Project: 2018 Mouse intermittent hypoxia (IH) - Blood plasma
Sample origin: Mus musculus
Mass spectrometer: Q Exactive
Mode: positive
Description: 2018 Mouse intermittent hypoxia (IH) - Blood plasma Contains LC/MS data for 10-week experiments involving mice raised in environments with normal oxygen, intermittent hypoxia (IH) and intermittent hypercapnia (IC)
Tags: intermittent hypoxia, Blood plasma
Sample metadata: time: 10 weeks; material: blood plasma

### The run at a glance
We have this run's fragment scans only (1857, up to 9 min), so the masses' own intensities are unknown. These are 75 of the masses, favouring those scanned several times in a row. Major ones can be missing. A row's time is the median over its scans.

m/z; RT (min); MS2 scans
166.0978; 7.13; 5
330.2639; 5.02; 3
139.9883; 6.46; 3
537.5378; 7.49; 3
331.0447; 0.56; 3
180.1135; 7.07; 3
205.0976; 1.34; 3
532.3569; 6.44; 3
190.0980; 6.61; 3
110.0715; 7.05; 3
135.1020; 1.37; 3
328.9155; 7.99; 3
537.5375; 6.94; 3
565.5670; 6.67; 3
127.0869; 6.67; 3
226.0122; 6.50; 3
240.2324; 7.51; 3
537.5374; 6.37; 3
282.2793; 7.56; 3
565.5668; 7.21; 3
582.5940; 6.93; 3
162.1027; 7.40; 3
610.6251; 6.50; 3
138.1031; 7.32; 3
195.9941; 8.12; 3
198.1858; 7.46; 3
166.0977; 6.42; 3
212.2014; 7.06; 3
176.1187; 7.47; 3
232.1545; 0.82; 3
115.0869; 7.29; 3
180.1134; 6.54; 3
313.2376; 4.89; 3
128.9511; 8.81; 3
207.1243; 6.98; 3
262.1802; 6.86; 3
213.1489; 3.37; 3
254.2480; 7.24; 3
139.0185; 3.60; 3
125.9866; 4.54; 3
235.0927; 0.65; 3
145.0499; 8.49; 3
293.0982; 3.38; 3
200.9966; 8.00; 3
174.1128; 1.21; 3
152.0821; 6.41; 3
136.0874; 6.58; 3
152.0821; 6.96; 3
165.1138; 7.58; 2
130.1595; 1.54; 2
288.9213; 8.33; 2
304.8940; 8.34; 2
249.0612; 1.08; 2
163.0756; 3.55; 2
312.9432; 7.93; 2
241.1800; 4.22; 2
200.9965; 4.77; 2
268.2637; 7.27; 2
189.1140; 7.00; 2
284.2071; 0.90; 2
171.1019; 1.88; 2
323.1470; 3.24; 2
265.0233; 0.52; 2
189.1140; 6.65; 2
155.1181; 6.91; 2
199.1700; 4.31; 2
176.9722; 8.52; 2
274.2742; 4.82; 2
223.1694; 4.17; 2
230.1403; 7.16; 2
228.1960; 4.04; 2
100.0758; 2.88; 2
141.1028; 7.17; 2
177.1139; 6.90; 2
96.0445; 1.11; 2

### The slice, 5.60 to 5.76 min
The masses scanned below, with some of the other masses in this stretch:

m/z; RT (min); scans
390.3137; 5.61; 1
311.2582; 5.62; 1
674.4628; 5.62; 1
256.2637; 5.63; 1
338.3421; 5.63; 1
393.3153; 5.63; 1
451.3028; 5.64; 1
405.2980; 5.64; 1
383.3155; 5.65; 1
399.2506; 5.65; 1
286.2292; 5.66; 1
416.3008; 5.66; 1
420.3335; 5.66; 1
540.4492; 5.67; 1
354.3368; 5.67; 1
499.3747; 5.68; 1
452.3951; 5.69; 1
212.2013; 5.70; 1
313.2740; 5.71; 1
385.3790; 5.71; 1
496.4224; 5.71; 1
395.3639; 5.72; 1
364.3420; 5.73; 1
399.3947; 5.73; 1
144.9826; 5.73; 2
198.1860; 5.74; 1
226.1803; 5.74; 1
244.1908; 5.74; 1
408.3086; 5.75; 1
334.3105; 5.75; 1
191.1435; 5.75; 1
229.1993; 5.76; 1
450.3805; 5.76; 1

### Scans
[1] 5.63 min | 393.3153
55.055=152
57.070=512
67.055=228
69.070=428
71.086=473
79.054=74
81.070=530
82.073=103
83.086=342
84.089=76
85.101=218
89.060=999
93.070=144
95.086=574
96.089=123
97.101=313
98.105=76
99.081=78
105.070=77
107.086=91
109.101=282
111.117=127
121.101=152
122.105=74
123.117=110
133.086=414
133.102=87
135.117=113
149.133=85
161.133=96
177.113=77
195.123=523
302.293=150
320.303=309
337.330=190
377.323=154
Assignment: Best ion formula, uncertain: C28H41O+. This spectrum alone may not be enough to confirm it.
Peak assignments:
  m/z 161.133 C12H17+
  m/z 149.133 C11H17+
  m/z 135.117 C10H15+
  m/z 133.102 C10H13+
  m/z 123.117 C9H15+
  m/z 121.101 C9H13+
  m/z 111.117 C8H15+
  m/z 109.101 C8H13+
  m/z 107.086 C8H11+
  m/z 105.070 C8H9+
  m/z 99.081 C6H11O+
  m/z 97.101 C7H13+
  m/z 95.086 C7H11+
  m/z 93.070 C7H9+
  m/z 85.101 C6H13+
  m/z 83.086 C6H11+
  m/z 81.070 C6H9+
  m/z 79.054 C6H7+
  m/z 71.086 C5H11+
  m/z 69.070 C5H9+
  m/z 67.055 C5H7+
  m/z 57.070 C4H9+
  m/z 55.055 C4H7+
Ranked candidates for C28H40O [M+H]+:
  Ergosta-4,6,8(14),22-tetraen-3-one, CC(C)C(C)C=CC(C)C1CCC2=C3C=CC4=CC(=O)CCC4(C)C3CCC21C: 0.15
  not listed: 0.85

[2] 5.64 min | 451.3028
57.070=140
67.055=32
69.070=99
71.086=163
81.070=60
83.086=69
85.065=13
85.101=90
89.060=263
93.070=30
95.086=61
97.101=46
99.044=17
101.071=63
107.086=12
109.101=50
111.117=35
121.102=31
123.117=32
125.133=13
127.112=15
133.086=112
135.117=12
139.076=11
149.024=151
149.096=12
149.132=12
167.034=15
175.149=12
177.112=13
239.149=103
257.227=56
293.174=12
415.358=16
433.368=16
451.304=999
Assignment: Fragments with one fitting formula: 133.086 C6H13O3+, 127.112 C8H15O+, 123.117 C9H15+, 121.102 C9H13+, 111.117 C8H15+, 109.101 C8H13+, 101.071 C4H9N2O+, 99.044 C5H7O2+, 97.101 C7H13+, 95.086 C7H11+, 93.070 C7H9+, 89.060 C4H9O2+, 85.101 C6H13+, 85.065 C5H9O+, 83.086 C6H11+, 81.070 C6H9+, 71.086 C5H11+, 69.070 C5H9+, 67.055 C5H7+, 57.070 C4H9+.

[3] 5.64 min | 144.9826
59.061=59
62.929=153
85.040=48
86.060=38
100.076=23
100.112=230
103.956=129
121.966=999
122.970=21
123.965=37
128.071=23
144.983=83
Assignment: Likely inorganic or metal-containing ion.

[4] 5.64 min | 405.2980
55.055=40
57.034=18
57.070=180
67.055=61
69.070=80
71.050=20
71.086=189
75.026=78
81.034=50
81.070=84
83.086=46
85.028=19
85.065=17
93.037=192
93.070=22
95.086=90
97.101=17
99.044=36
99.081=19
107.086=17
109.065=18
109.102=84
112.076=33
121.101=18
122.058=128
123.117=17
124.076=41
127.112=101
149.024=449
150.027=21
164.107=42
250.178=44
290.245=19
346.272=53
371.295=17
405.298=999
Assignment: Fragments with one fitting formula: 127.112 C8H15O+, 124.076 C7H10NO+, 112.076 C6H10NO+, 109.102 C8H13+, 99.044 C5H7O2+, 95.086 C7H11+, 83.086 C6H11+, 81.070 C6H9+, 81.034 C5H5O+, 71.086 C5H11+, 69.070 C5H9+, 67.055 C5H7+, 57.070 C4H9+, 55.055 C4H7+.

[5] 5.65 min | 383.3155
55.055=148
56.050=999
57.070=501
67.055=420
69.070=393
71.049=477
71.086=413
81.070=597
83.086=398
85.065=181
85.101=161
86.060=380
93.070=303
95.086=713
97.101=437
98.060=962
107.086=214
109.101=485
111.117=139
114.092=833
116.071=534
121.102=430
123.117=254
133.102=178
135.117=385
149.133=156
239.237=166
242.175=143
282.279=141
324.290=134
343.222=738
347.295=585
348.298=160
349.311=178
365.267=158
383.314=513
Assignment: Precursor loses 2 H2O to 347.295. Fragments with one fitting formula: 149.133 C11H17+, 135.117 C10H15+, 133.102 C10H13+, 123.117 C9H15+, 121.102 C9H13+, 116.071 C5H10NO2+, 114.092 C6H12NO+, 111.117 C8H15+, 109.101 C8H13+, 107.086 C8H11+, 98.060 C5H8NO+, 97.101 C7H13+, 95.086 C7H11+, 93.070 C7H9+, 86.060 C4H8NO+, 85.101 C6H13+, 85.065 C5H9O+, 83.086 C6H11+, 81.070 C6H9+, 71.086 C5H11+, 71.049 C4H7O+, 69.070 C5H9+, 67.055 C5H7+, 57.070 C4H9+, 56.050 C3H6N+, 55.055 C4H7+.

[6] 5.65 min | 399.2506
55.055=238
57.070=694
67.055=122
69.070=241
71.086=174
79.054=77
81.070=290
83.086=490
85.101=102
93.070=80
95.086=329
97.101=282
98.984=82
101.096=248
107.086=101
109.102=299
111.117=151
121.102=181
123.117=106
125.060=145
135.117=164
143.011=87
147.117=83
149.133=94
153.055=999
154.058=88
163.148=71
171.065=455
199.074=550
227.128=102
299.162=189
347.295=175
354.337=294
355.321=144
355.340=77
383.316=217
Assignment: [M+H]+ of C18H39O7P; best candidate, uncertain: Tri(butoxyethyl)phosphate, CCCCOCCOP(=O)(OCCOCCCC)OCCOCCCC.
Peak assignments:
  m/z 299.162 C12H28O6P+
  m/z 199.074 C6H16O5P+
  m/z 171.065 C8H11O4+
  m/z 163.148 C12H19+
  m/z 153.055 C8H9O3+
  m/z 149.133 C11H17+
  m/z 147.117 C11H15+
  m/z 143.011 C2H8O5P+
  m/z 135.117 C10H15+
  m/z 125.060 C7H9O2+
  m/z 123.117 C9H15+
  m/z 121.102 C9H13+
  m/z 111.117 C8H15+
  m/z 109.102 C8H13+
  m/z 107.086 C8H11+
  m/z 101.096 C6H13O+
  m/z 98.984 H4O4P+
  m/z 97.101 C7H13+
  m/z 95.086 C7H11+
  m/z 93.070 C7H9+
  m/z 85.101 C6H13+
  m/z 83.086 C6H11+
  m/z 81.070 C6H9+
  m/z 79.054 C6H7+
  m/z 71.086 C5H11+
  m/z 69.070 C5H9+
  m/z 67.055 C5H7+
  m/z 57.070 C4H9+
  m/z 55.055 C4H7+
Ranked candidates for C18H39O7P [M+H]+:
  Tri(butoxyethyl)phosphate, CCCCOCCOP(=O)(OCCOCCCC)OCCOCCCC: 0.63
  tris[2-(2-methylpropoxy)ethyl] phosphate, CC(C)COCCOP(=O)(OCCOCC(C)C)OCCOCC(C)C: 0.03
  tris(2-butan-2-yloxyethyl) phosphate, CCC(C)OCCOP(=O)(OCCOC(C)CC)OCCOC(C)CC: 0.03
  not listed: 0.31

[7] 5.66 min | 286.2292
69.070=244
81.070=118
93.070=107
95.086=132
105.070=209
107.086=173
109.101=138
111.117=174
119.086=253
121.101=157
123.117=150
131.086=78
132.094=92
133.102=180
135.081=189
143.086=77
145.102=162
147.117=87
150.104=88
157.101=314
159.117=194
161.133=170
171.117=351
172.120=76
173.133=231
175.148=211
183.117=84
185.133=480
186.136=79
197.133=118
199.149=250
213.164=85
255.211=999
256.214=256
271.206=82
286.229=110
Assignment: Fragments with one fitting formula: 173.133 C13H17+, 171.117 C13H15+, 161.133 C12H17+, 159.117 C12H15+, 157.101 C12H13+, 147.117 C11H15+, 145.102 C11H13+, 143.086 C11H11+, 133.102 C10H13+, 131.086 C10H11+, 123.117 C9H15+, 121.101 C9H13+, 119.086 C9H11+, 111.117 C8H15+, 109.101 C8H13+, 107.086 C8H11+, 105.070 C8H9+, 95.086 C7H11+, 93.070 C7H9+, 81.070 C6H9+, 69.070 C5H9+.

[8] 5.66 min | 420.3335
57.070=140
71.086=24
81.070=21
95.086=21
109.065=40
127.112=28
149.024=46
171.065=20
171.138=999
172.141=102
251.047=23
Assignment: Likely Triethylene glycol bis(2-ethylhexanoate), CCCCC(CC)C(=O)OCCOCCOCCOC(=O)C(CC)CCCC (C22H42O6, [M+NH4]+).
Peak assignments:
  m/z 171.138 C10H19O2+ (*CCOC(=O)C(CC)CCCC)
  m/z 109.065 C7H9O+
  m/z 57.070 C4H9+ (*CCCC)
Ranked candidates for C22H42O6 [M+NH4]+:
  Triethylene glycol bis(2-ethylhexanoate), CCCCC(CC)C(=O)OCCOCCOCCOC(=O)C(CC)CCCC: 0.85
  not listed: 0.15

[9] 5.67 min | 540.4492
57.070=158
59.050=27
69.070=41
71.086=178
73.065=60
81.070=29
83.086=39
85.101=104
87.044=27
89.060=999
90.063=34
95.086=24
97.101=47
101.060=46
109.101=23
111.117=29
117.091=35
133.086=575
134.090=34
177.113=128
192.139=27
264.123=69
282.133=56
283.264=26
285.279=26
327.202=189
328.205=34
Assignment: [M+NH4]+ of C28H58O8; a weak lead is CCCCCCCCCCCCCCOCCOCCOCCOCCOCCOCCOCCO or something close to it. Likely class: Organooxygen compounds.
Peak assignments:
  m/z 327.202 C14H31O8+
  m/z 101.060 C5H9O2+
  m/z 97.101 C7H13+
  m/z 85.101 C6H13+
  m/z 73.065 C4H9O+
  m/z 71.086 C5H11+
  m/z 69.070 C5H9+
  m/z 57.070 C4H9+

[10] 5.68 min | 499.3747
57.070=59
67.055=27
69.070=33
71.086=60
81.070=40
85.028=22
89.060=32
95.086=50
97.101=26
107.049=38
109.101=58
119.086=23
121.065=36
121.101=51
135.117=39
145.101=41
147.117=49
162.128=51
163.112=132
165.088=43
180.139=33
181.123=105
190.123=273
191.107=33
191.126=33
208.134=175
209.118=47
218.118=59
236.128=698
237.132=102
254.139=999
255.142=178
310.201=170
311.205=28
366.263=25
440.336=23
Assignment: Best ion formula, uncertain: C27H51N2O6+.
Peak assignments:
  m/z 310.201 C17H28NO4+
  m/z 254.139 C13H20NO4+
  m/z 236.128 C13H18NO3+
  m/z 218.118 C13H16NO2+
  m/z 209.118 C12H17O3+
  m/z 208.134 C12H18NO2+
  m/z 190.123 C12H16NO+
  m/z 181.123 C11H17O2+
  m/z 165.088 C5H13N2O4+
  m/z 163.112 C11H15O+
  m/z 162.128 C11H16N+
  m/z 147.117 C11H15+
  m/z 145.101 C11H13+
  m/z 121.101 C9H13+
  m/z 109.101 C8H13+
  m/z 95.086 C7H11+
  m/z 71.086 C5H11+
  m/z 57.070 C4H9+

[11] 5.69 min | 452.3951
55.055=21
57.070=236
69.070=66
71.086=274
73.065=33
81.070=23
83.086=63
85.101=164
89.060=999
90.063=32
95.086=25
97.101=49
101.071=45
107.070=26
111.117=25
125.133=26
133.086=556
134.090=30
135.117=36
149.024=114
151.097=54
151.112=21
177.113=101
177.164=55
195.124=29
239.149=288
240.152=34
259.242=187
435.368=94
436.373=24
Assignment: [M+NH4]+ of C24H50O6; a weak lead is CCCCCCCCCCCCCCOCCOCCOCCOCCOCCO or something close to it. Likely class: Organooxygen compounds.
Peak assignments:
  m/z 435.368 C24H51O6+ (loss of NH3)
  m/z 239.149 C10H23O6+
  m/z 177.164 C13H21+
  m/z 151.097 C6H15O4+
  m/z 97.101 C7H13+
  m/z 85.101 C6H13+
  m/z 83.086 C6H11+
  m/z 71.086 C5H11+
  m/z 69.070 C5H9+
  m/z 57.070 C4H9+

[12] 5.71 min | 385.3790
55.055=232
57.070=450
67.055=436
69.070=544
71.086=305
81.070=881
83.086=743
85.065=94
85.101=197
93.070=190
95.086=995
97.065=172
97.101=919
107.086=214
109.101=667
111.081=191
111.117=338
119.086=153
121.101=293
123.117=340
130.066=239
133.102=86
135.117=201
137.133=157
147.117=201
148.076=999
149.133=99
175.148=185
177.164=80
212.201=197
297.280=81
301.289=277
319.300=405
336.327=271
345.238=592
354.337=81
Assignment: Tentative formulas, best first: C23H49N2O2+, score 0.51. If right, neutral C23H48N2O2, [M+H]+. If C23H49N2O2+: assigned product ions: 354.337 C22H44NO2+, 336.327 C22H42NO+, 297.280 C19H37O2+, 212.201 C13H26NO+, 177.164 C13H21+, 175.148 C13H19+, 149.133 C11H17+, 147.117 C11H15+, 137.133 C10H17+, 135.117 C10H15+, 133.102 C10H13+, 123.117 C9H15+, 121.101 C9H13+, 119.086 C9H11+, 111.117 C8H15+, 111.081 C7H11O+, 109.101 C8H13+, 107.086 C8H11+, 97.101 C7H13+, 97.065 C6H9O+, 95.086 C7H11+, 93.070 C7H9+, 85.101 C6H13+, 85.065 C5H9O+, 83.086 C6H11+, 81.070 C6H9+, 71.086 C5H11+, 69.070 C5H9+, 67.055 C5H7+, 57.070 C4H9+, 55.055 C4H7+.

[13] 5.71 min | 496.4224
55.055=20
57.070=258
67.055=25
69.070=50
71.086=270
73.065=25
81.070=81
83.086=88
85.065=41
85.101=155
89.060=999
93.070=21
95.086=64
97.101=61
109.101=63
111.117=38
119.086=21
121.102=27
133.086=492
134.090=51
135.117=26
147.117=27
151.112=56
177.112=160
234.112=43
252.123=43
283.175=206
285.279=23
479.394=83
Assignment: [M+NH4]+ of C26H54O7; a weak lead is 3,6,9,12,15,18-Hexaoxadotriacontan-1-ol, CCCCCCCCCCCCCCOCCOCCOCCOCCOCCOCCO or something close to it. Likely class: Organooxygen compounds.
Peak assignments:
  m/z 479.394 C26H55O7+ (loss of NH3)
  m/z 283.175 C12H27O7+
  m/z 151.112 C10H15O+
  m/z 109.101 C8H13+
  m/z 97.101 C7H13+
  m/z 95.086 C7H11+
  m/z 85.101 C6H13+
  m/z 85.065 C5H9O+
  m/z 83.086 C6H11+
  m/z 81.070 C6H9+
  m/z 71.086 C5H11+
  m/z 69.070 C5H9+
  m/z 57.070 C4H9+

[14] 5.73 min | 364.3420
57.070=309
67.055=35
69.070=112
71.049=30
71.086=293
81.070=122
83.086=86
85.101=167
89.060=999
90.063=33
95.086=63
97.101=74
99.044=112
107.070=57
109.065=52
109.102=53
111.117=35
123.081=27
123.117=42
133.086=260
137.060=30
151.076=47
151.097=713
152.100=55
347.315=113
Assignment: [M+NH4]+ of C20H42O4; a weak lead is 2-[2-(2-tetradecoxyethoxy)ethoxy]ethanol, CCCCCCCCCCCCCCOCCOCCOCCO or something close to it. Likely class: Organooxygen compounds.
Peak assignments:
  m/z 347.315 C20H43O4+ (loss of NH3)
  m/z 151.097 C6H15O4+
  m/z 123.117 C9H15+
  m/z 109.102 C8H13+
  m/z 109.065 C7H9O+
  m/z 107.070 C4H11O3+
  m/z 99.044 C5H7O2+
  m/z 97.101 C7H13+
  m/z 95.086 C7H11+
  m/z 85.101 C6H13+
  m/z 83.086 C6H11+
  m/z 81.070 C6H9+
  m/z 71.086 C5H11+
  m/z 69.070 C5H9+
  m/z 57.070 C4H9+

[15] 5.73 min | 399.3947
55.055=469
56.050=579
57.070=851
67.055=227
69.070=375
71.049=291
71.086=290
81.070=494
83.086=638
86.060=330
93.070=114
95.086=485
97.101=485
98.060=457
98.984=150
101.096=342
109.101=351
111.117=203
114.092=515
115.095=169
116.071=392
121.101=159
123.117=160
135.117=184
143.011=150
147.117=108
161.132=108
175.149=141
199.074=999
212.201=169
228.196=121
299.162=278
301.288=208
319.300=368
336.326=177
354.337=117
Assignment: Precursor loses C2H7N to 354.337. Fragments with one fitting formula: 161.132 C12H17+, 147.117 C11H15+, 135.117 C10H15+, 123.117 C9H15+, 121.101 C9H13+, 116.071 C5H10NO2+, 114.092 C6H12NO+, 111.117 C8H15+, 109.101 C8H13+, 101.096 C6H13O+, 98.060 C5H8NO+, 97.101 C7H13+, 95.086 C7H11+, 93.070 C7H9+, 86.060 C4H8NO+, 83.086 C6H11+, 81.070 C6H9+, 71.086 C5H11+, 71.049 C4H7O+, 69.070 C5H9+, 67.055 C5H7+, 57.070 C4H9+, 56.050 C3H6N+, 55.055 C4H7+.

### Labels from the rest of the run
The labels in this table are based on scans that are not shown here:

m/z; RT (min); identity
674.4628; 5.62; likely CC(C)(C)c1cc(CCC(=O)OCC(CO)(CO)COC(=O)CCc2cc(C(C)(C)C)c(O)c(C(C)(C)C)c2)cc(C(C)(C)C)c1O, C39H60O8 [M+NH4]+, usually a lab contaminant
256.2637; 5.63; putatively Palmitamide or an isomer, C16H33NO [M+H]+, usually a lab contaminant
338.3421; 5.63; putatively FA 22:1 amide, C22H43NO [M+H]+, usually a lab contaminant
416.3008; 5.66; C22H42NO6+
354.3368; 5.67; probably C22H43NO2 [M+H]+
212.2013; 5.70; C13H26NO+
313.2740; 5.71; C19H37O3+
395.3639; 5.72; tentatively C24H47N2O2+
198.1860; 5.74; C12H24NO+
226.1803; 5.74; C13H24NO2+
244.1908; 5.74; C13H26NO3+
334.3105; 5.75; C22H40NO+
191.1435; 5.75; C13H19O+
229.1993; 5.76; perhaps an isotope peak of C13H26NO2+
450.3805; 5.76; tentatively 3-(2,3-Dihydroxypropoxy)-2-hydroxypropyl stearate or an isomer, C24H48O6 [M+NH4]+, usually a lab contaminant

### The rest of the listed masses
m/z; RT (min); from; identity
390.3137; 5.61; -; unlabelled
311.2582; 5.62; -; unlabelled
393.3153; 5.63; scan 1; tentatively C28H41O+
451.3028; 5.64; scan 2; unlabelled
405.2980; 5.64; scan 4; unlabelled
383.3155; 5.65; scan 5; unlabelled
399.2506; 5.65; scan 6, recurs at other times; tentatively Tri(butoxyethyl)phosphate, C18H39O7P [M+H]+, usually a lab contaminant (perhaps background, or a peak's tail)
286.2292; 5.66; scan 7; unlabelled
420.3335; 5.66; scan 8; likely Triethylene glycol bis(2-ethylhexanoate), C22H42O6 [M+NH4]+, usually a lab contaminant
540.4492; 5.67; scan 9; tentatively CCCCCCCCCCCCCCOCCOCCOCCOCCOCCOCCOCCO or an isomer, C28H58O8 [M+NH4]+, usually a lab contaminant
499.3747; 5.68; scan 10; tentatively C27H51N2O6+
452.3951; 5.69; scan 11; tentatively CCCCCCCCCCCCCCOCCOCCOCCOCCOCCO or an isomer, C24H50O6 [M+NH4]+, usually a lab contaminant
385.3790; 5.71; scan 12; unlabelled
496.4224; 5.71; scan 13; tentatively 3,6,9,12,15,18-Hexaoxadotriacontan-1-ol or an isomer, C26H54O7 [M+NH4]+, usually a lab contaminant
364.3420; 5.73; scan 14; tentatively 2-[2-(2-tetradecoxyethoxy)ethoxy]ethanol or an isomer, C20H42O4 [M+NH4]+, usually a lab contaminant
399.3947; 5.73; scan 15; unlabelled
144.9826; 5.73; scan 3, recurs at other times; probably an inorganic or metal-containing ion (perhaps background, or a peak's tail)
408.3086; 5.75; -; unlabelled